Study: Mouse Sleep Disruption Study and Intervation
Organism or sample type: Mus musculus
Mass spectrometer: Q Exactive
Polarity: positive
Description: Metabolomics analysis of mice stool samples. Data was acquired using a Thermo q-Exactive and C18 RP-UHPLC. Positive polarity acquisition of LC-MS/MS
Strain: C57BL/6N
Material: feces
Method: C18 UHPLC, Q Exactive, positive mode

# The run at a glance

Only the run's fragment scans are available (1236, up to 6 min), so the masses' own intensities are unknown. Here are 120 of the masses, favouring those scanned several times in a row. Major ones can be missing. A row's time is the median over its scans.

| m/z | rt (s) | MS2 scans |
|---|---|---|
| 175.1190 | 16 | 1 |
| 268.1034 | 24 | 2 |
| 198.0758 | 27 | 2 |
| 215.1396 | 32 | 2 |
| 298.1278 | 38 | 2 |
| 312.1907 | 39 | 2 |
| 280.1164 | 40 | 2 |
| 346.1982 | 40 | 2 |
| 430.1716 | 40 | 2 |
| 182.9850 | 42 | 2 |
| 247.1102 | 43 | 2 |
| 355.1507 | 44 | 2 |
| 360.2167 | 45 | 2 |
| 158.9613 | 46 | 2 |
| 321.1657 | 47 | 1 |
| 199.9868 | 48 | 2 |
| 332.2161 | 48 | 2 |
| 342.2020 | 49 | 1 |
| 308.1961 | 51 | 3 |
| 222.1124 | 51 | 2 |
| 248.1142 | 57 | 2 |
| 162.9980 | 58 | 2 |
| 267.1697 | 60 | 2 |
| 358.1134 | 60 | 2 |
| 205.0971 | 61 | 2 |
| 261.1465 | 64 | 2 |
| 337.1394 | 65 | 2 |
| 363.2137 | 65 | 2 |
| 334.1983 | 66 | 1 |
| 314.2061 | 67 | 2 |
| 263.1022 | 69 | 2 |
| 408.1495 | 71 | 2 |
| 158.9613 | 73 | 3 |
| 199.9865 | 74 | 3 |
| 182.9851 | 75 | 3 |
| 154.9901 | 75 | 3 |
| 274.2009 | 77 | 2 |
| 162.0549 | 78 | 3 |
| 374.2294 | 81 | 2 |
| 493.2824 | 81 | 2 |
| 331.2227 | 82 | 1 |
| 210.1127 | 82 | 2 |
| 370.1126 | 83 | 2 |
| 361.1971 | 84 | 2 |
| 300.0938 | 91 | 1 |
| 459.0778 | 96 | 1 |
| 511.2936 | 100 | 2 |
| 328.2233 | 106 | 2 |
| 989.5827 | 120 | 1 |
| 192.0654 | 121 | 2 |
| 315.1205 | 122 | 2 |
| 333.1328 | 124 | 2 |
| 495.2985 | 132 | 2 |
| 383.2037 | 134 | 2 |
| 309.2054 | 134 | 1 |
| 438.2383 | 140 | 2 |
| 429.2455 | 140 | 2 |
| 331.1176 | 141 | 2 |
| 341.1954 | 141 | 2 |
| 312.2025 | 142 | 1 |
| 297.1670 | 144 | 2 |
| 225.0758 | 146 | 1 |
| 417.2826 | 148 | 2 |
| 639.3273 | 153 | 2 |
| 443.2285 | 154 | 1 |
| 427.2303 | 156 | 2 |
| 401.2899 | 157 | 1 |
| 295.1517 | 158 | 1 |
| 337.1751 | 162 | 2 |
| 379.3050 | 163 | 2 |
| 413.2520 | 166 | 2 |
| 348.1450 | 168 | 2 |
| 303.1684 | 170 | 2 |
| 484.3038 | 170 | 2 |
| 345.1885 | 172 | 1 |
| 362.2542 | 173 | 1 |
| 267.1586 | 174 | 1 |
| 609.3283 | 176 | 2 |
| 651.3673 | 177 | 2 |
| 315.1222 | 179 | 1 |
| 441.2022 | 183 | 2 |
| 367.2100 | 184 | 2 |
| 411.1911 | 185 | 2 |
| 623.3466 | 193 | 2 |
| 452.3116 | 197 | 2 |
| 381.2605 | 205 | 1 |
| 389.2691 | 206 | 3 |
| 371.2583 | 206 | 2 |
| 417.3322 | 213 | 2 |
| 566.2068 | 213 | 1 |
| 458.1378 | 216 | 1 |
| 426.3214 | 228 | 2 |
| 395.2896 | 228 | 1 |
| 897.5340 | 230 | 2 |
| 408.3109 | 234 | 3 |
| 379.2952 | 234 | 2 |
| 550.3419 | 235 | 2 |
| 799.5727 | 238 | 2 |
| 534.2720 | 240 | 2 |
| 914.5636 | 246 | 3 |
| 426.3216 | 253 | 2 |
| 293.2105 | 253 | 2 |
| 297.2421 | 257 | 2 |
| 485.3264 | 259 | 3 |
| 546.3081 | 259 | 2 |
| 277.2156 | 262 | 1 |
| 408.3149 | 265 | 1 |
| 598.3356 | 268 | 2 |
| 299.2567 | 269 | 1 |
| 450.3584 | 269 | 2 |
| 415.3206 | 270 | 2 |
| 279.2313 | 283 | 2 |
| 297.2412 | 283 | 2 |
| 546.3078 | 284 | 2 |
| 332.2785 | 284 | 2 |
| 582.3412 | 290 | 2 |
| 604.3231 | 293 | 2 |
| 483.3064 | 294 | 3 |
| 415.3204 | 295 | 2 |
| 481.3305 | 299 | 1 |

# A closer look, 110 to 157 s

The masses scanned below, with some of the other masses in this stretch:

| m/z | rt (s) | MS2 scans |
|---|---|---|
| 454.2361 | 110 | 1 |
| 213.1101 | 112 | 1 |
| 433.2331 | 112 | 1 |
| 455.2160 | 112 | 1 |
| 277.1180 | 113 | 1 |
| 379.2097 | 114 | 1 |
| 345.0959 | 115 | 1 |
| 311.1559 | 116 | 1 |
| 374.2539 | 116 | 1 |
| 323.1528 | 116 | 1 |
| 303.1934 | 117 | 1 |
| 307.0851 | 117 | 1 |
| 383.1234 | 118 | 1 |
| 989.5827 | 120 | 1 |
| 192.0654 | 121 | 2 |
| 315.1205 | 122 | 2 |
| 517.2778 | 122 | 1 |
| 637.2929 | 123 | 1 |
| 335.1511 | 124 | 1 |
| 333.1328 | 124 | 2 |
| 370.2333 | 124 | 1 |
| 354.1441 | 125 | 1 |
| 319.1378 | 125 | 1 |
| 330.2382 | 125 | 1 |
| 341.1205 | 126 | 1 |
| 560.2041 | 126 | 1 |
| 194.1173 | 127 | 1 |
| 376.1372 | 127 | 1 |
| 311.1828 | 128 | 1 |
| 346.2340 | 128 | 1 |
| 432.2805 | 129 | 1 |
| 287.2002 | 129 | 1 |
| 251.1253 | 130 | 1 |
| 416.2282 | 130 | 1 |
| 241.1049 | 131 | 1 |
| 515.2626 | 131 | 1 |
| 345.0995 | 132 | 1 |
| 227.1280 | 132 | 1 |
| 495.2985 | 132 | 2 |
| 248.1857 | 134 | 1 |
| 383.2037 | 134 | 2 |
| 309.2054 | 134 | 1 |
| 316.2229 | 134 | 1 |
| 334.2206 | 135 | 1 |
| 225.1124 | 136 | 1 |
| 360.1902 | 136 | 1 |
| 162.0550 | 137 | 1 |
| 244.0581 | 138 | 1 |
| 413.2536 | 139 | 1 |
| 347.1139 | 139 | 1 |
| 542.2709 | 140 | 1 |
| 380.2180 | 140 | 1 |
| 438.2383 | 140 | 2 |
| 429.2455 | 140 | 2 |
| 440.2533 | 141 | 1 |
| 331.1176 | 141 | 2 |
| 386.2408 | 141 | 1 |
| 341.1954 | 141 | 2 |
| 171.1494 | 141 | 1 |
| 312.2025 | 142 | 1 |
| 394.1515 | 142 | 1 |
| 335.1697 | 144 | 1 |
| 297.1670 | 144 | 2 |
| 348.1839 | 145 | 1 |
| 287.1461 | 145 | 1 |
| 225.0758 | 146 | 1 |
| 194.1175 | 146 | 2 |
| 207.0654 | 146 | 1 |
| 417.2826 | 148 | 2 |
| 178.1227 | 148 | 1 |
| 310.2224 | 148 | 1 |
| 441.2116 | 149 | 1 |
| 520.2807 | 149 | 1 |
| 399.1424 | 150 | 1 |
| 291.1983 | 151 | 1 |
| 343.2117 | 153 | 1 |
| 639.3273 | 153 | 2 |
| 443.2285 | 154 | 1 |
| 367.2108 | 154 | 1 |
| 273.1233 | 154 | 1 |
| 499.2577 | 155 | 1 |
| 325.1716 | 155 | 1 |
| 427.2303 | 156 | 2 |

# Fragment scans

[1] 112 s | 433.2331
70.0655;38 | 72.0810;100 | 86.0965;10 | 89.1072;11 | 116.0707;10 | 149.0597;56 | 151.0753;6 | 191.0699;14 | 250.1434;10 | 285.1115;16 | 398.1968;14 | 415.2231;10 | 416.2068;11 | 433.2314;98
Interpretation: Composition C23H33N2O6+; not identified further.
Peak assignments:
  70.0655: C4H8N+
  72.0810: C4H10N+
  86.0965: C5H12N+
  89.1072: C4H13N2+
  116.0707: C5H10NO2+
  149.0597: C9H9O2+
  151.0753: C9H11O2+
  191.0699: C11H11O3+
  250.1434: C14H20NO3+
  285.1115: C17H17O4+
  398.1968: C23H28NO5+ (loss of H2O + NH3)
  415.2231: C23H31N2O5+ (loss of H2O)
  416.2068: C23H30NO6+ (loss of NH3)
  433.2314: C23H33N2O6+ (precursor)

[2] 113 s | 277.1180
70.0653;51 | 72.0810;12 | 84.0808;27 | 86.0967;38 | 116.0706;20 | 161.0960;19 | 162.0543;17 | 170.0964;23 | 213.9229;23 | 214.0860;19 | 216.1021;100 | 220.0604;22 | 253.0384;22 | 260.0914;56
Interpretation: Likely formula C14H16N2O4 ([M+H]+, ion C14H17N2O4+).
Peak assignments:
  70.0653: C4H8N+
  72.0810: C4H10N+
  84.0808: C5H10N+
  86.0967: C5H12N+
  116.0706: C5H10NO2+
  161.0960: C11H13O+
  162.0543: C9H8NO2+
  170.0964: C12H12N+
  214.0860: C13H12NO2+ (loss of CH5NO2)
  216.1021: C13H14NO2+ (loss of CH3NO2)
  220.0604: C11H10NO4+ (loss of C3H7N)
  260.0914: C14H14NO4+ (loss of NH3)

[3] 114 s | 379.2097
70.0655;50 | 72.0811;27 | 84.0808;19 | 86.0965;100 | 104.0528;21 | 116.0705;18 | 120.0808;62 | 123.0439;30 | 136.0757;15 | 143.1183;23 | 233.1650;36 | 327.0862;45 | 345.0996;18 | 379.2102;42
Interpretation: Likely formula C16H30N2O8 ([M+H]+, ion C16H31N2O8+). This scan alone may not settle the call.
Peak assignments:
  70.0655: C4H8N+
  72.0811: C4H10N+
  84.0808: C5H10N+
  86.0965: C5H12N+
  116.0705: C5H10NO2+
  120.0808: C8H10N+
  123.0439: C7H7O2+
  136.0757: C8H10NO+
  143.1183: C7H15N2O+
  233.1650: C14H21N2O+
  379.2102: C16H31N2O8+ (precursor)

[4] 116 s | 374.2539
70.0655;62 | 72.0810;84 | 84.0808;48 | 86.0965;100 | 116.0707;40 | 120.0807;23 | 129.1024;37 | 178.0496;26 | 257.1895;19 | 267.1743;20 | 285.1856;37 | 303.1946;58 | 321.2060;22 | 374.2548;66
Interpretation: Low-mass fragments fit 120.0807 C8H10N+, 116.0707 C5H10NO2+, 86.0965 C5H12N+, 84.0808 C5H10N+, 72.0810 C4H10N+, 70.0655 C4H8N+. Candidate ion formulas, none certain: C19H36NO6+, score 0.40. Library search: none.

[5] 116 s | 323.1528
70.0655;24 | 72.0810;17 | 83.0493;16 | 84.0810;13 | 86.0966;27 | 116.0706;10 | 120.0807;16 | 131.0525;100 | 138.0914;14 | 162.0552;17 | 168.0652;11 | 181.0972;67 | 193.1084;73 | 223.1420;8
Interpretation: Low-mass fragments fit 120.0807 C8H10N+, 116.0706 C5H10NO2+, 86.0966 C5H12N+, 84.0810 C5H10N+, 72.0810 C4H10N+, 70.0655 C4H8N+. Candidate ion formulas, none certain: C15H23N4O2S+, score 0.09. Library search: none.

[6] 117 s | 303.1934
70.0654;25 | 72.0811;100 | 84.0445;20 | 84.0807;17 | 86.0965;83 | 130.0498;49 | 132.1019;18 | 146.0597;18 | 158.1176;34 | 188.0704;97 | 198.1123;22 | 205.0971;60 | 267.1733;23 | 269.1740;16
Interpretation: Neutral losses: 2 H2O to 267.1733. Low-mass fragments fit 130.0498 C5H8NO3+, 86.0965 C5H12N+, 84.0807 C5H10N+, 84.0445 C4H6NO+, 72.0811 C4H10N+, 70.0654 C4H8N+. No formula scored well. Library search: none.

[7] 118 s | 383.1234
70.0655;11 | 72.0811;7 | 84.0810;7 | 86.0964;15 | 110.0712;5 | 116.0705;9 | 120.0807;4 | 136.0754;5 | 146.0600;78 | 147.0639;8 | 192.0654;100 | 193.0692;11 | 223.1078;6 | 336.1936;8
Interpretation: Composition C20H19N2O6+; not identified further.
Peak assignments:
  70.0655: C4H8N+
  72.0811: C4H10N+
  84.0810: C5H10N+
  116.0705: C5H10NO2+
  120.0807: C8H10N+
  136.0754: C8H10NO+
  146.0600: C9H8NO+
  192.0654: C10H10NO3+

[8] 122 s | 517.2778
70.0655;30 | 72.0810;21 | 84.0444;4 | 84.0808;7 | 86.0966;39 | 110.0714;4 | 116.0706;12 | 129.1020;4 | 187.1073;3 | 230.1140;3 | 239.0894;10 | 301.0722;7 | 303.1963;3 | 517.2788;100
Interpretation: Likely formula C28H38N4O4 ([M+Na]+, ion C28H38N4NaO4+). Another ion of the same compound would help confirm this.
Peak assignments:
  70.0655: C4H8N+
  72.0810: C4H10N+
  84.0444: C4H6NO+
  84.0808: C5H10N+
  86.0966: C5H12N+
  110.0714: C5H8N3+
  116.0706: C5H10NO2+
  129.1020: C6H13N2O+
  187.1073: C8H15N2O3+
  239.0894: C11H12N4NaO+
  301.0722: C17H12NNaO3+•
  303.1963: C19H27O3+
  517.2788: C28H38N4NaO4+ (precursor)

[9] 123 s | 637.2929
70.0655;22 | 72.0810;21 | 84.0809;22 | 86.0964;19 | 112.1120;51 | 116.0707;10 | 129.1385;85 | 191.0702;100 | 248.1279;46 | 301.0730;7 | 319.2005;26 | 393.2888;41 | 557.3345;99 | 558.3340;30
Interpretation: Neutral losses: SO3 to 557.3345. Low-mass fragments fit 129.1385 C7H17N2+, 116.0707 C5H10NO2+, 112.1120 C7H14N+, 86.0964 C5H12N+, 84.0809 C5H10N+, 72.0810 C4H10N+, 70.0655 C4H8N+. No formula scored well. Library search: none.

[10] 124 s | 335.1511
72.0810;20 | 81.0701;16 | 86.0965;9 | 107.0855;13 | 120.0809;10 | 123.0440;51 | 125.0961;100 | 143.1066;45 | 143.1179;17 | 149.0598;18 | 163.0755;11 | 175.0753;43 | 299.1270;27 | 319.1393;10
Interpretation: Likely formula C18H22O6 ([M+H]+, ion C18H23O6+). This scan alone may not settle the call.
Peak assignments:
  81.0701: C6H9+
  107.0855: C8H11+
  123.0440: C7H7O2+
  125.0961: C8H13O+
  143.1066: C8H15O2+
  149.0598: C9H9O2+
  163.0755: C10H11O2+
  175.0753: C11H11O2+
  299.1270: C18H19O4+ (loss of 2 H2O)

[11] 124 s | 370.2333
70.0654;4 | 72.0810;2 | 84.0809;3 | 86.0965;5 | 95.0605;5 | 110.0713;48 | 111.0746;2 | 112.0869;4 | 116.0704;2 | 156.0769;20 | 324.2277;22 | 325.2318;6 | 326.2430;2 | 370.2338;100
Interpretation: Best ion formula, uncertain: C18H32N3O5+.
Peak assignments:
  70.0654: C4H8N+
  72.0810: C4H10N+
  84.0809: C5H10N+
  86.0965: C5H12N+
  95.0605: C5H7N2+
  110.0713: C5H8N3+
  112.0869: C5H10N3+
  116.0704: C5H10NO2+
  156.0769: C6H10N3O2+
  324.2277: C17H30N3O3+ (loss of CH2O2)
  370.2338: C18H32N3O5+ (precursor)

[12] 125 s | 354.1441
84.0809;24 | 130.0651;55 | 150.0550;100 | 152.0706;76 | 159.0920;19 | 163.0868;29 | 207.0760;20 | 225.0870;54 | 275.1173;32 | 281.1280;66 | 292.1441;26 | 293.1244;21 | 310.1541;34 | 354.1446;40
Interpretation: [M+H]+ of C19H19N3O4; best candidate, uncertain: Cc1ncc(CO)c(C2NC(C(=O)O)Cc3c2[nH]c2ccccc32)c1O.
Structure candidates for C19H19N3O4 [M+H]+, most likely first:
  Cc1ncc(CO)c(C2NC(C(=O)O)Cc3c2[nH]c2ccccc32)c1O: 53%
  none of these: 47%
Peak assignments:
  84.0809: C5H10N+
  130.0651: C9H8N+
  150.0550: C8H8NO2+
  152.0706: C8H10NO2+
  159.0920: C10H11N2+
  163.0868: C9H11N2O+
  207.0760: C10H11N2O3+
  225.0870: C10H13N2O4+
  275.1173: C18H15N2O+ (loss of CH5NO3)
  281.1280: C17H17N2O2+ (loss of C2H3NO2)
  292.1441: C18H18N3O+ (loss of CH2O3)
  310.1541: C18H20N3O2+ (loss of CO2)
  354.1446: C19H20N3O4+ (precursor)

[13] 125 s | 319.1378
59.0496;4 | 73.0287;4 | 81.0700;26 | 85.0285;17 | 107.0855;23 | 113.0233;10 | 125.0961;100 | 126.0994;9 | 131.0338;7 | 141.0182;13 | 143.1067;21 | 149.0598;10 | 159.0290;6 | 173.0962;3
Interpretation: Composition C14H23O8+; not identified further.
Peak assignments:
  73.0287: C3H5O2+
  81.0700: C6H9+
  85.0285: C4H5O2+
  107.0855: C8H11+
  113.0233: C5H5O3+
  125.0961: C8H13O+
  131.0338: C5H7O4+
  141.0182: C6H5O4+
  143.1067: C8H15O2+
  149.0598: C9H9O2+
  159.0290: C6H7O5+

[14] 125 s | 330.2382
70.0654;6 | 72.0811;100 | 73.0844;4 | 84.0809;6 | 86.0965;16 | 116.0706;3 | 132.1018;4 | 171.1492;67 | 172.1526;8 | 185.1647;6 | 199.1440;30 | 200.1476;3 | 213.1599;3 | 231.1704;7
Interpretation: Likely formula C16H31N3O4 ([M+H]+, ion C16H32N3O4+).
Structure candidates for C16H31N3O4 [M+H]+, most likely first:
  Val-Val-Leu, CC(C)CC(NC(=O)C(NC(=O)C(N)C(C)C)C(C)C)C(=O)O: 29%
  Val-Val-Ile, CCC(C)C(NC(=O)C(NC(=O)C(N)C(C)C)C(C)C)C(=O)O: 18%
  none of these: 53%
Peak assignments:
  70.0654: C4H8N+
  72.0811: C4H10N+
  84.0809: C5H10N+
  86.0965: C5H12N+
  132.1018: C6H14NO2+
  171.1492: C9H19N2O+
  185.1647: C10H21N2O+
  199.1440: C10H19N2O2+
  231.1704: C11H23N2O3+ (loss of C5H9NO)

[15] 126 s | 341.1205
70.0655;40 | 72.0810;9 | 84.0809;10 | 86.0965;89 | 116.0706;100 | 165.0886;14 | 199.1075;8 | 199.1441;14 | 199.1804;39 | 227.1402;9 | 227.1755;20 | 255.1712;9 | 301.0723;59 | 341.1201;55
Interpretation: Neutral losses: C6H8O6 to 165.0886. Low-mass fragments fit 116.0706 C5H10NO2+, 86.0965 C5H12N+, 84.0809 C5H10N+, 72.0810 C4H10N+, 70.0655 C4H8N+. No formula scored well. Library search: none.

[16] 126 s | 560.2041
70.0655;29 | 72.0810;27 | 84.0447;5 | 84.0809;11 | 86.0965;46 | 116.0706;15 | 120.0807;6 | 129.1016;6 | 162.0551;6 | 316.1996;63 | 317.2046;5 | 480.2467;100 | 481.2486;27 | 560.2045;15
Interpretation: Likely formula C25H35N3O8S ([M+Na]+, ion C25H35N3NaO8S+). Another ion of the same compound would help confirm this.
Peak assignments:
  70.0655: C4H8N+
  72.0810: C4H10N+
  84.0447: C4H6NO+
  84.0809: C5H10N+
  86.0965: C5H12N+
  116.0706: C5H10NO2+
  120.0807: C8H10N+
  129.1016: C6H13N2O+
  162.0551: C9H8NO2+
  316.1996: C16H27N3NaO2+
  480.2467: C25H35N3NaO5+ (loss of SO3)
  560.2045: C25H35N3NaO8S+ (precursor)

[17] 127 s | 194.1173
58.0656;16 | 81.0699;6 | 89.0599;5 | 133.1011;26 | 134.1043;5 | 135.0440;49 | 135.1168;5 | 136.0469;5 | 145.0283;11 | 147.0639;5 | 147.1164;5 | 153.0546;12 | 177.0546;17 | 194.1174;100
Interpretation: Likely formula C11H15NO2 ([M+H]+, ion C11H16NO2+).
Peak assignments:
  58.0656: C3H8N+
  81.0699: C6H9+
  133.1011: C10H13+ (loss of CH3NO2)
  135.0440: C8H7O2+ (loss of C3H9N)
  135.1168: C10H15+ (loss of CHNO2)
  194.1174: C11H16NO2+ (precursor)

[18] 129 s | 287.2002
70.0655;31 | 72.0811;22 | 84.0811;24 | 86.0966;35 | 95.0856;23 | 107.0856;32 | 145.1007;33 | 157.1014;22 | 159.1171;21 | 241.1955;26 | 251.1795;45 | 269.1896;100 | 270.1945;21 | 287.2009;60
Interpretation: Neutral losses: H2O to 269.1896, 2 H2O to 251.1795, CH2O2 to 241.1955. Low-mass fragments fit 159.1171 C12H15+, 157.1014 C12H13+, 145.1007 C11H13+, 107.0856 C8H11+, 95.0856 C7H11+, 86.0966 C5H12N+, 84.0811 C5H10N+, 72.0811 C4H10N+, 70.0655 C4H8N+. No formula scored well. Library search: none.

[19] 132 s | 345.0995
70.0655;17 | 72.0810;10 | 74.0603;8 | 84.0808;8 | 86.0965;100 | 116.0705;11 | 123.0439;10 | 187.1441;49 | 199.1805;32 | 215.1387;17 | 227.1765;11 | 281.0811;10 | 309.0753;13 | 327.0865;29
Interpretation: Low-mass fragments fit 116.0705 C5H10NO2+, 86.0965 C5H12N+, 84.0808 C5H10N+, 74.0603 C3H8NO+, 72.0810 C4H10N+, 70.0655 C4H8N+. No formula scored well. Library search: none.

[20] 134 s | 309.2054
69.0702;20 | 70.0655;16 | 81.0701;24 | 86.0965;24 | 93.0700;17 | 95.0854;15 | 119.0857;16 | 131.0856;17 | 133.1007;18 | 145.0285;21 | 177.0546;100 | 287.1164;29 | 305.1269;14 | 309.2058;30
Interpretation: Low-mass fragments fit 133.1007 C10H13+, 131.0856 C10H11+, 119.0857 C9H11+, 95.0854 C7H11+, 93.0700 C7H9+, 86.0965 C5H12N+, 81.0701 C6H9+, 70.0655 C4H8N+, 69.0702 C5H9+. No formula scored well. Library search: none.

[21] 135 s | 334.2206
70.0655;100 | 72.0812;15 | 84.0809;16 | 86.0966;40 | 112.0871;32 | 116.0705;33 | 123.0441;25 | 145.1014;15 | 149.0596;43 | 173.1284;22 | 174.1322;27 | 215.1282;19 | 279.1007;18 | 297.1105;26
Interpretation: Low-mass fragments fit 145.1014 C11H13+, 116.0705 C5H10NO2+, 86.0966 C5H12N+, 84.0809 C5H10N+, 72.0812 C4H10N+, 70.0655 C4H8N+. No formula scored well. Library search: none.

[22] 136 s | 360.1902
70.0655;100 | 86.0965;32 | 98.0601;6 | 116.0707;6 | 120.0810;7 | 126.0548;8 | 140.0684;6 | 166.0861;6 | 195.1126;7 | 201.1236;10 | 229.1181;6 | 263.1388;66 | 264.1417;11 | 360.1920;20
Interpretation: Likely Pro-Pro-Phe, O=C(O)C(Cc1ccccc1)NC(=O)C1CCCN1C(=O)C1CCCN1 or a close isomer (C19H25N3O4, [M+H]+).
Peak assignments:
  70.0655: C4H8N+
  86.0965: C5H12N+
  98.0601: C5H8NO+
  116.0707: C5H10NO2+
  120.0810: C8H10N+
  126.0548: C6H8NO2+
  166.0861: C9H12NO2+
  195.1126: C10H15N2O2+
  201.1236: C9H17N2O3+
  229.1181: C10H17N2O4+
  263.1388: C14H19N2O3+ (loss of C5H7NO)
  360.1920: C19H26N3O4+ (precursor)

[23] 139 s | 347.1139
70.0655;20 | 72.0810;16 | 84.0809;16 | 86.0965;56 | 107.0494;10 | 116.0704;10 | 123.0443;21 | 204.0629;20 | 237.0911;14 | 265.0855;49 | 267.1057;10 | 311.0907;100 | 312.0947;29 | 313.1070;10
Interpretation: Low-mass fragments fit 116.0704 C5H10NO2+, 86.0965 C5H12N+, 84.0809 C5H10N+, 72.0810 C4H10N+, 70.0655 C4H8N+. Candidate ion formulas, none certain: C19H15N4O3+, score 0.21. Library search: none.

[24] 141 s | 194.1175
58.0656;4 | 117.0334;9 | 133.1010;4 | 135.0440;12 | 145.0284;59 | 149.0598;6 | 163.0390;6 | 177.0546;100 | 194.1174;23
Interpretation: Best ion formula, uncertain: C11H16NO2+. Much of the strong signal is not assigned to this ion.

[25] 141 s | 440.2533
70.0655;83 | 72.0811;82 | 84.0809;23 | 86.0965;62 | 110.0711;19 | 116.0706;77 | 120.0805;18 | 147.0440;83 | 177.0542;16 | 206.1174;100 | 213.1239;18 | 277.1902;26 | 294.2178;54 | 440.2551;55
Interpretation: Likely formula C25H33N3O4 ([M+H]+, ion C25H34N3O4+).
Structure candidates for C25H33N3O4 [M+H]+, most likely first:
  O=C(C=Cc1ccc(O)cc1)NCCCCNCCCNC(=O)CCc1ccc(O)cc1 (in silico): 6%
  NCCCCN(CCCNC(=O)CCc1ccc(O)cc1)C(=O)C=Cc1ccc(O)cc1 (in silico): 4%
  none of these: 90%
Peak assignments:
  70.0655: C4H8N+
  72.0811: C4H10N+
  84.0809: C5H10N+
  86.0965: C5H12N+
  110.0711: C5H8N3+
  116.0706: C5H10NO2+
  120.0805: C8H10N+
  147.0440: C9H7O2+
  177.0542: C10H9O3+
  206.1174: C12H16NO2+
  213.1239: C10H17N2O3+
  277.1902: C16H25N2O2+
  294.2178: C16H28N3O2+
  440.2551: C25H34N3O4+ (precursor)

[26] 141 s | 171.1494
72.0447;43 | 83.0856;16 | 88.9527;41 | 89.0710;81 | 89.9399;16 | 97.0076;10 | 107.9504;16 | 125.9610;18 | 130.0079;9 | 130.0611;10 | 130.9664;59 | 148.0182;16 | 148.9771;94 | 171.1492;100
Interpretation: Best ion formula, uncertain: C9H19N2O+. Much of the strong signal is not assigned to this ion.

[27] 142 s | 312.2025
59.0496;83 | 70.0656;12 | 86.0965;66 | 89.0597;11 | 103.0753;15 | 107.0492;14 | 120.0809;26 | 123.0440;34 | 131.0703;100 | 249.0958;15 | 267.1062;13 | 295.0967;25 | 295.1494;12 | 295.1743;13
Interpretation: Low-mass fragments fit 89.0597 C4H9O2+, 86.0965 C5H12N+, 70.0656 C4H8N+, 59.0496 C3H7O+. Candidate ion formulas, none certain: C13H30NO7+, score 0.15. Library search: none.

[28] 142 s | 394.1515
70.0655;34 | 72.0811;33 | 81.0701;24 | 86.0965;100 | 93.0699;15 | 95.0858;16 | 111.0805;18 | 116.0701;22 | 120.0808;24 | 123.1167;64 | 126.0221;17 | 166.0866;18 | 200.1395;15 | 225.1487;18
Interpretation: Low-mass fragments fit 123.1167 C9H15+, 120.0808 C8H10N+, 116.0701 C5H10NO2+, 95.0858 C7H11+, 93.0699 C7H9+, 86.0965 C5H12N+, 81.0701 C6H9+, 72.0811 C4H10N+, 70.0655 C4H8N+. No formula scored well. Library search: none.

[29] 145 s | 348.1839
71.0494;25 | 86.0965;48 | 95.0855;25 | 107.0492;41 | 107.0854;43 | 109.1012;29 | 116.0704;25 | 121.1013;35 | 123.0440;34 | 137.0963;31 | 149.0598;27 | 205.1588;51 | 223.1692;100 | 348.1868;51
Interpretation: Candidate ion formulas, none certain: C16H30NO5S+, score 0.61. Top candidate: [M+H]+ of C16H29NO5S. If C16H30NO5S+: fragments: 223.1692 C14H23O2+, 205.1588 C14H21O+, 149.0598 C9H9O2+, 137.0963 C9H13O+, 123.0440 C7H7O2+, 121.1013 C9H13+, 116.0704 C5H10NO2+, 109.1012 C8H13+, 107.0854 C8H11+, 107.0492 C7H7O+, 95.0855 C7H11+, 86.0965 C5H12N+, 71.0494 C4H7O+. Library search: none.

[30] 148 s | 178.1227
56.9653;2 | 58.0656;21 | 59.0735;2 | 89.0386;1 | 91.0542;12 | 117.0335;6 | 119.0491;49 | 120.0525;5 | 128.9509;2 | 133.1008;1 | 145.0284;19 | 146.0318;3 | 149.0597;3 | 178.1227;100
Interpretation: Likely formula C11H16NO ([M]+, ion C11H16NO+). This scan alone may not settle the call.
Structure candidates for C11H16NO [M]+, most likely first:
  (3-formylphenyl)methyl-trimethylazanium, C[N+](C)(C)Cc1cccc(C=O)c1: 23%
  trimethyl(phenacyl)azanium, C[N+](C)(C)CC(=O)c1ccccc1: 13%
  (2-formylphenyl)methyl-trimethylazanium, C[N+](C)(C)Cc1ccccc1C=O: 8%
  (4-formylphenyl)methyl-trimethylazanium, C[N+](C)(C)Cc1ccc(C=O)cc1: 3%
  none of these: 53%
Peak assignments:
  58.0656: C3H8N+
  91.0542: C7H7+ (loss of C4H9NO)
  119.0491: C8H7O+ (loss of C3H9N)
  178.1227: C11H16NO+ (precursor)

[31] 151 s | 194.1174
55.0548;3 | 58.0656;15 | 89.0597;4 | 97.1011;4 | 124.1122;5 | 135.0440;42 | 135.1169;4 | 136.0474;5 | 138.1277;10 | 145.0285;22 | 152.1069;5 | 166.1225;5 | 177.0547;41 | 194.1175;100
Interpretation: Best ion formula, uncertain: C11H16NO2+.
Structure candidates for C11H16NO2 [M]+, most likely first:
  (4-carboxyphenyl)methyl-trimethylazanium, C[N+](C)(C)Cc1ccc(C(=O)O)cc1: 16%
  none of these: 84%
Peak assignments:
  55.0548: C4H7+
  58.0656: C3H8N+
  97.1011: C7H13+ (loss of C4H3NO2)
  124.1122: C8H14N+ (loss of C3H2O2)
  135.0440: C8H7O2+ (loss of C3H9N)
  135.1169: C10H15+ (loss of CHNO2)
  138.1277: C9H16N+ (loss of C2O2)
  152.1069: C9H14NO+ (loss of C2H2O)
  166.1225: C10H16NO+ (loss of CO)
  194.1175: C11H16NO2+ (precursor)

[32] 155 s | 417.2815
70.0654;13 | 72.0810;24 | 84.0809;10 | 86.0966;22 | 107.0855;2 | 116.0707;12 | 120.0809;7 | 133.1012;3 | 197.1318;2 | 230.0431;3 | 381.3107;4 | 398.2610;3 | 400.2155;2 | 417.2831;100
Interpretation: Low-mass fragments fit 133.1012 C10H13+, 120.0809 C8H10N+, 116.0707 C5H10NO2+, 107.0855 C8H11+, 86.0966 C5H12N+, 84.0809 C5H10N+, 72.0810 C4H10N+, 70.0654 C4H8N+. No formula scored well. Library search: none.

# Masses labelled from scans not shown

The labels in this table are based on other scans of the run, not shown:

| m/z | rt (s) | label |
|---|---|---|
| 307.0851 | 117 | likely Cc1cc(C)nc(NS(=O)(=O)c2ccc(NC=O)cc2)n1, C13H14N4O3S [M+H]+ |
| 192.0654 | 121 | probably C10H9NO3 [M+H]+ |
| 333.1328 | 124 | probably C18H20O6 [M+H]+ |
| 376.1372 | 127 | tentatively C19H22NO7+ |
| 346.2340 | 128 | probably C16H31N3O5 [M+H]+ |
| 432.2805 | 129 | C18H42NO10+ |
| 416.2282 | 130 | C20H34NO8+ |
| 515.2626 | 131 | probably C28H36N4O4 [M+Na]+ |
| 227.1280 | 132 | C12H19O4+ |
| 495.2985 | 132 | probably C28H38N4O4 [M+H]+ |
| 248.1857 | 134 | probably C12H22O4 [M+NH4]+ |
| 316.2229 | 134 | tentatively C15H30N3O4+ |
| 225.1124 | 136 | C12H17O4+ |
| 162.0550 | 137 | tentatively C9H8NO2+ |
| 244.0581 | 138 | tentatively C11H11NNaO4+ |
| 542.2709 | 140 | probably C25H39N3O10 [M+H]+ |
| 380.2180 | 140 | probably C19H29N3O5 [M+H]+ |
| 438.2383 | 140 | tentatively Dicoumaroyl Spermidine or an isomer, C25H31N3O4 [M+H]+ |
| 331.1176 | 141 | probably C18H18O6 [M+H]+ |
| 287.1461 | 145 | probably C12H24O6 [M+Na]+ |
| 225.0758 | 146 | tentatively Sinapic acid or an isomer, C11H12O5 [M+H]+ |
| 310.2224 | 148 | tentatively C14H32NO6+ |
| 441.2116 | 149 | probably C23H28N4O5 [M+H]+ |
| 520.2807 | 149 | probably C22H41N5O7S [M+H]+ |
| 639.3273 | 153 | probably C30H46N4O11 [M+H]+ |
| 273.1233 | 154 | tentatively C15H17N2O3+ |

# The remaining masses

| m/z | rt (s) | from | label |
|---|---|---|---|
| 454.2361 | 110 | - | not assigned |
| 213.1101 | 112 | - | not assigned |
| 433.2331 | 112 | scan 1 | C23H33N2O6+ |
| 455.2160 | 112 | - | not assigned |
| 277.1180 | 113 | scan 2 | probably C14H16N2O4 [M+H]+ |
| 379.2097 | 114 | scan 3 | probably C16H30N2O8 [M+H]+ |
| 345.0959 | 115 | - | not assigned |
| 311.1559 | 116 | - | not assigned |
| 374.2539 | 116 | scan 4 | not assigned |
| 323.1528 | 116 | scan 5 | not assigned |
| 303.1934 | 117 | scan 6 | not assigned |
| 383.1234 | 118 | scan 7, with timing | probably [2M+H]+ of the molecule that gives 192.0654 (C10H9NO3) |
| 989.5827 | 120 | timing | probably [2M+H]+ of the molecule that gives 517.2778 (C28H38N4O4) |
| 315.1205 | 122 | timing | probably [M+H-H2O]+ of the molecule that gives 333.1328 (C18H20O6) |
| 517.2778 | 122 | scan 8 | probably C28H38N4O4 [M+Na]+ |
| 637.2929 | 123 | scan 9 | not assigned |
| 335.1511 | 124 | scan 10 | probably C18H22O6 [M+H]+ |
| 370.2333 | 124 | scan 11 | tentatively C18H32N3O5+ |
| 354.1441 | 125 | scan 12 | tentatively Cc1ncc(CO)c(C2NC(C(=O)O)Cc3c2[nH]c2ccccc32)c1O, C19H19N3O4 [M+H]+ |
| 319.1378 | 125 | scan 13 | C14H23O8+ |
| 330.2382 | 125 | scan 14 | probably C16H31N3O4 [M+H]+ |
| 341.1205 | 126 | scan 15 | not assigned |
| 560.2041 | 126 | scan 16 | probably C25H35N3O8S [M+Na]+ |
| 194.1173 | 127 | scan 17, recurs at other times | probably C11H15NO2 [M+H]+ (perhaps background, or a peak's tail) |
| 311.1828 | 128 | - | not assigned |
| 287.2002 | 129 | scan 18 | not assigned |
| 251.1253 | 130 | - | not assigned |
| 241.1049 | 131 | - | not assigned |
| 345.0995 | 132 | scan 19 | not assigned |
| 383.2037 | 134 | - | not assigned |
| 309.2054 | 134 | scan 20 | not assigned |
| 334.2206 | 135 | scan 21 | not assigned |
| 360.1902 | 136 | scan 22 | likely Pro-Pro-Phe or an isomer, C19H25N3O4 [M+H]+ |
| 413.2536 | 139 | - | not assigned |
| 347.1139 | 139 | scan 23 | not assigned |
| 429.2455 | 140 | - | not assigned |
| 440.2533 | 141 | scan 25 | probably C25H33N3O4 [M+H]+ |
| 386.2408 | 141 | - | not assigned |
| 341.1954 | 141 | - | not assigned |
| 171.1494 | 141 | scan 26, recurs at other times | tentatively C9H19N2O+ (the spectrum may be mixed) (perhaps background, or a peak's tail) |
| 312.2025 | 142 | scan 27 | not assigned |
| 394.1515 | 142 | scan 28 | not assigned |
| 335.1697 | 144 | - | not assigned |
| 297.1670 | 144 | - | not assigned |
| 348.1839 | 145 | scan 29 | not assigned |
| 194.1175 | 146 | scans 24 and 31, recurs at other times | tentatively C11H16NO2+ (the spectrum may be mixed) (perhaps background, or a peak's tail) |
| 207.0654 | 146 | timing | probably [M+H-H2O]+ of the molecule that gives 225.0758 (tentatively Sinapic acid or an isomer) |
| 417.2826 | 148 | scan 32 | not assigned |
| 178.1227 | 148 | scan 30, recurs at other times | probably C11H16NO [M]+ (perhaps background, or a peak's tail) |
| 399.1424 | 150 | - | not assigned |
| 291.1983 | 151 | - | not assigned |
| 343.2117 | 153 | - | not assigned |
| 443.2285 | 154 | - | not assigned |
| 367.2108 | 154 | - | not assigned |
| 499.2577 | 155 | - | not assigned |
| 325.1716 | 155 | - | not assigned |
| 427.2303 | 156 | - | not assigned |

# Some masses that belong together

- At 121 s, 2 masses probably come from one molecule, C10H9NO3: 192.0654 [M+H]+ and 383.1234 [2M+H]+.
- At 122 s, 2 masses probably come from one molecule, C28H38N4O4: 517.2778 [M+Na]+ and 989.5827 [2M+H]+.
- At 124 s, 2 masses probably come from one molecule, C18H20O6: 333.1328 [M+H]+ and 315.1205 [M+H-H2O]+.
- At 146 s, 2 masses probably come from one molecule, tentatively Sinapic acid or an isomer (C11H12O5): 225.0758 [M+H]+ and 207.0654 [M+H-H2O]+.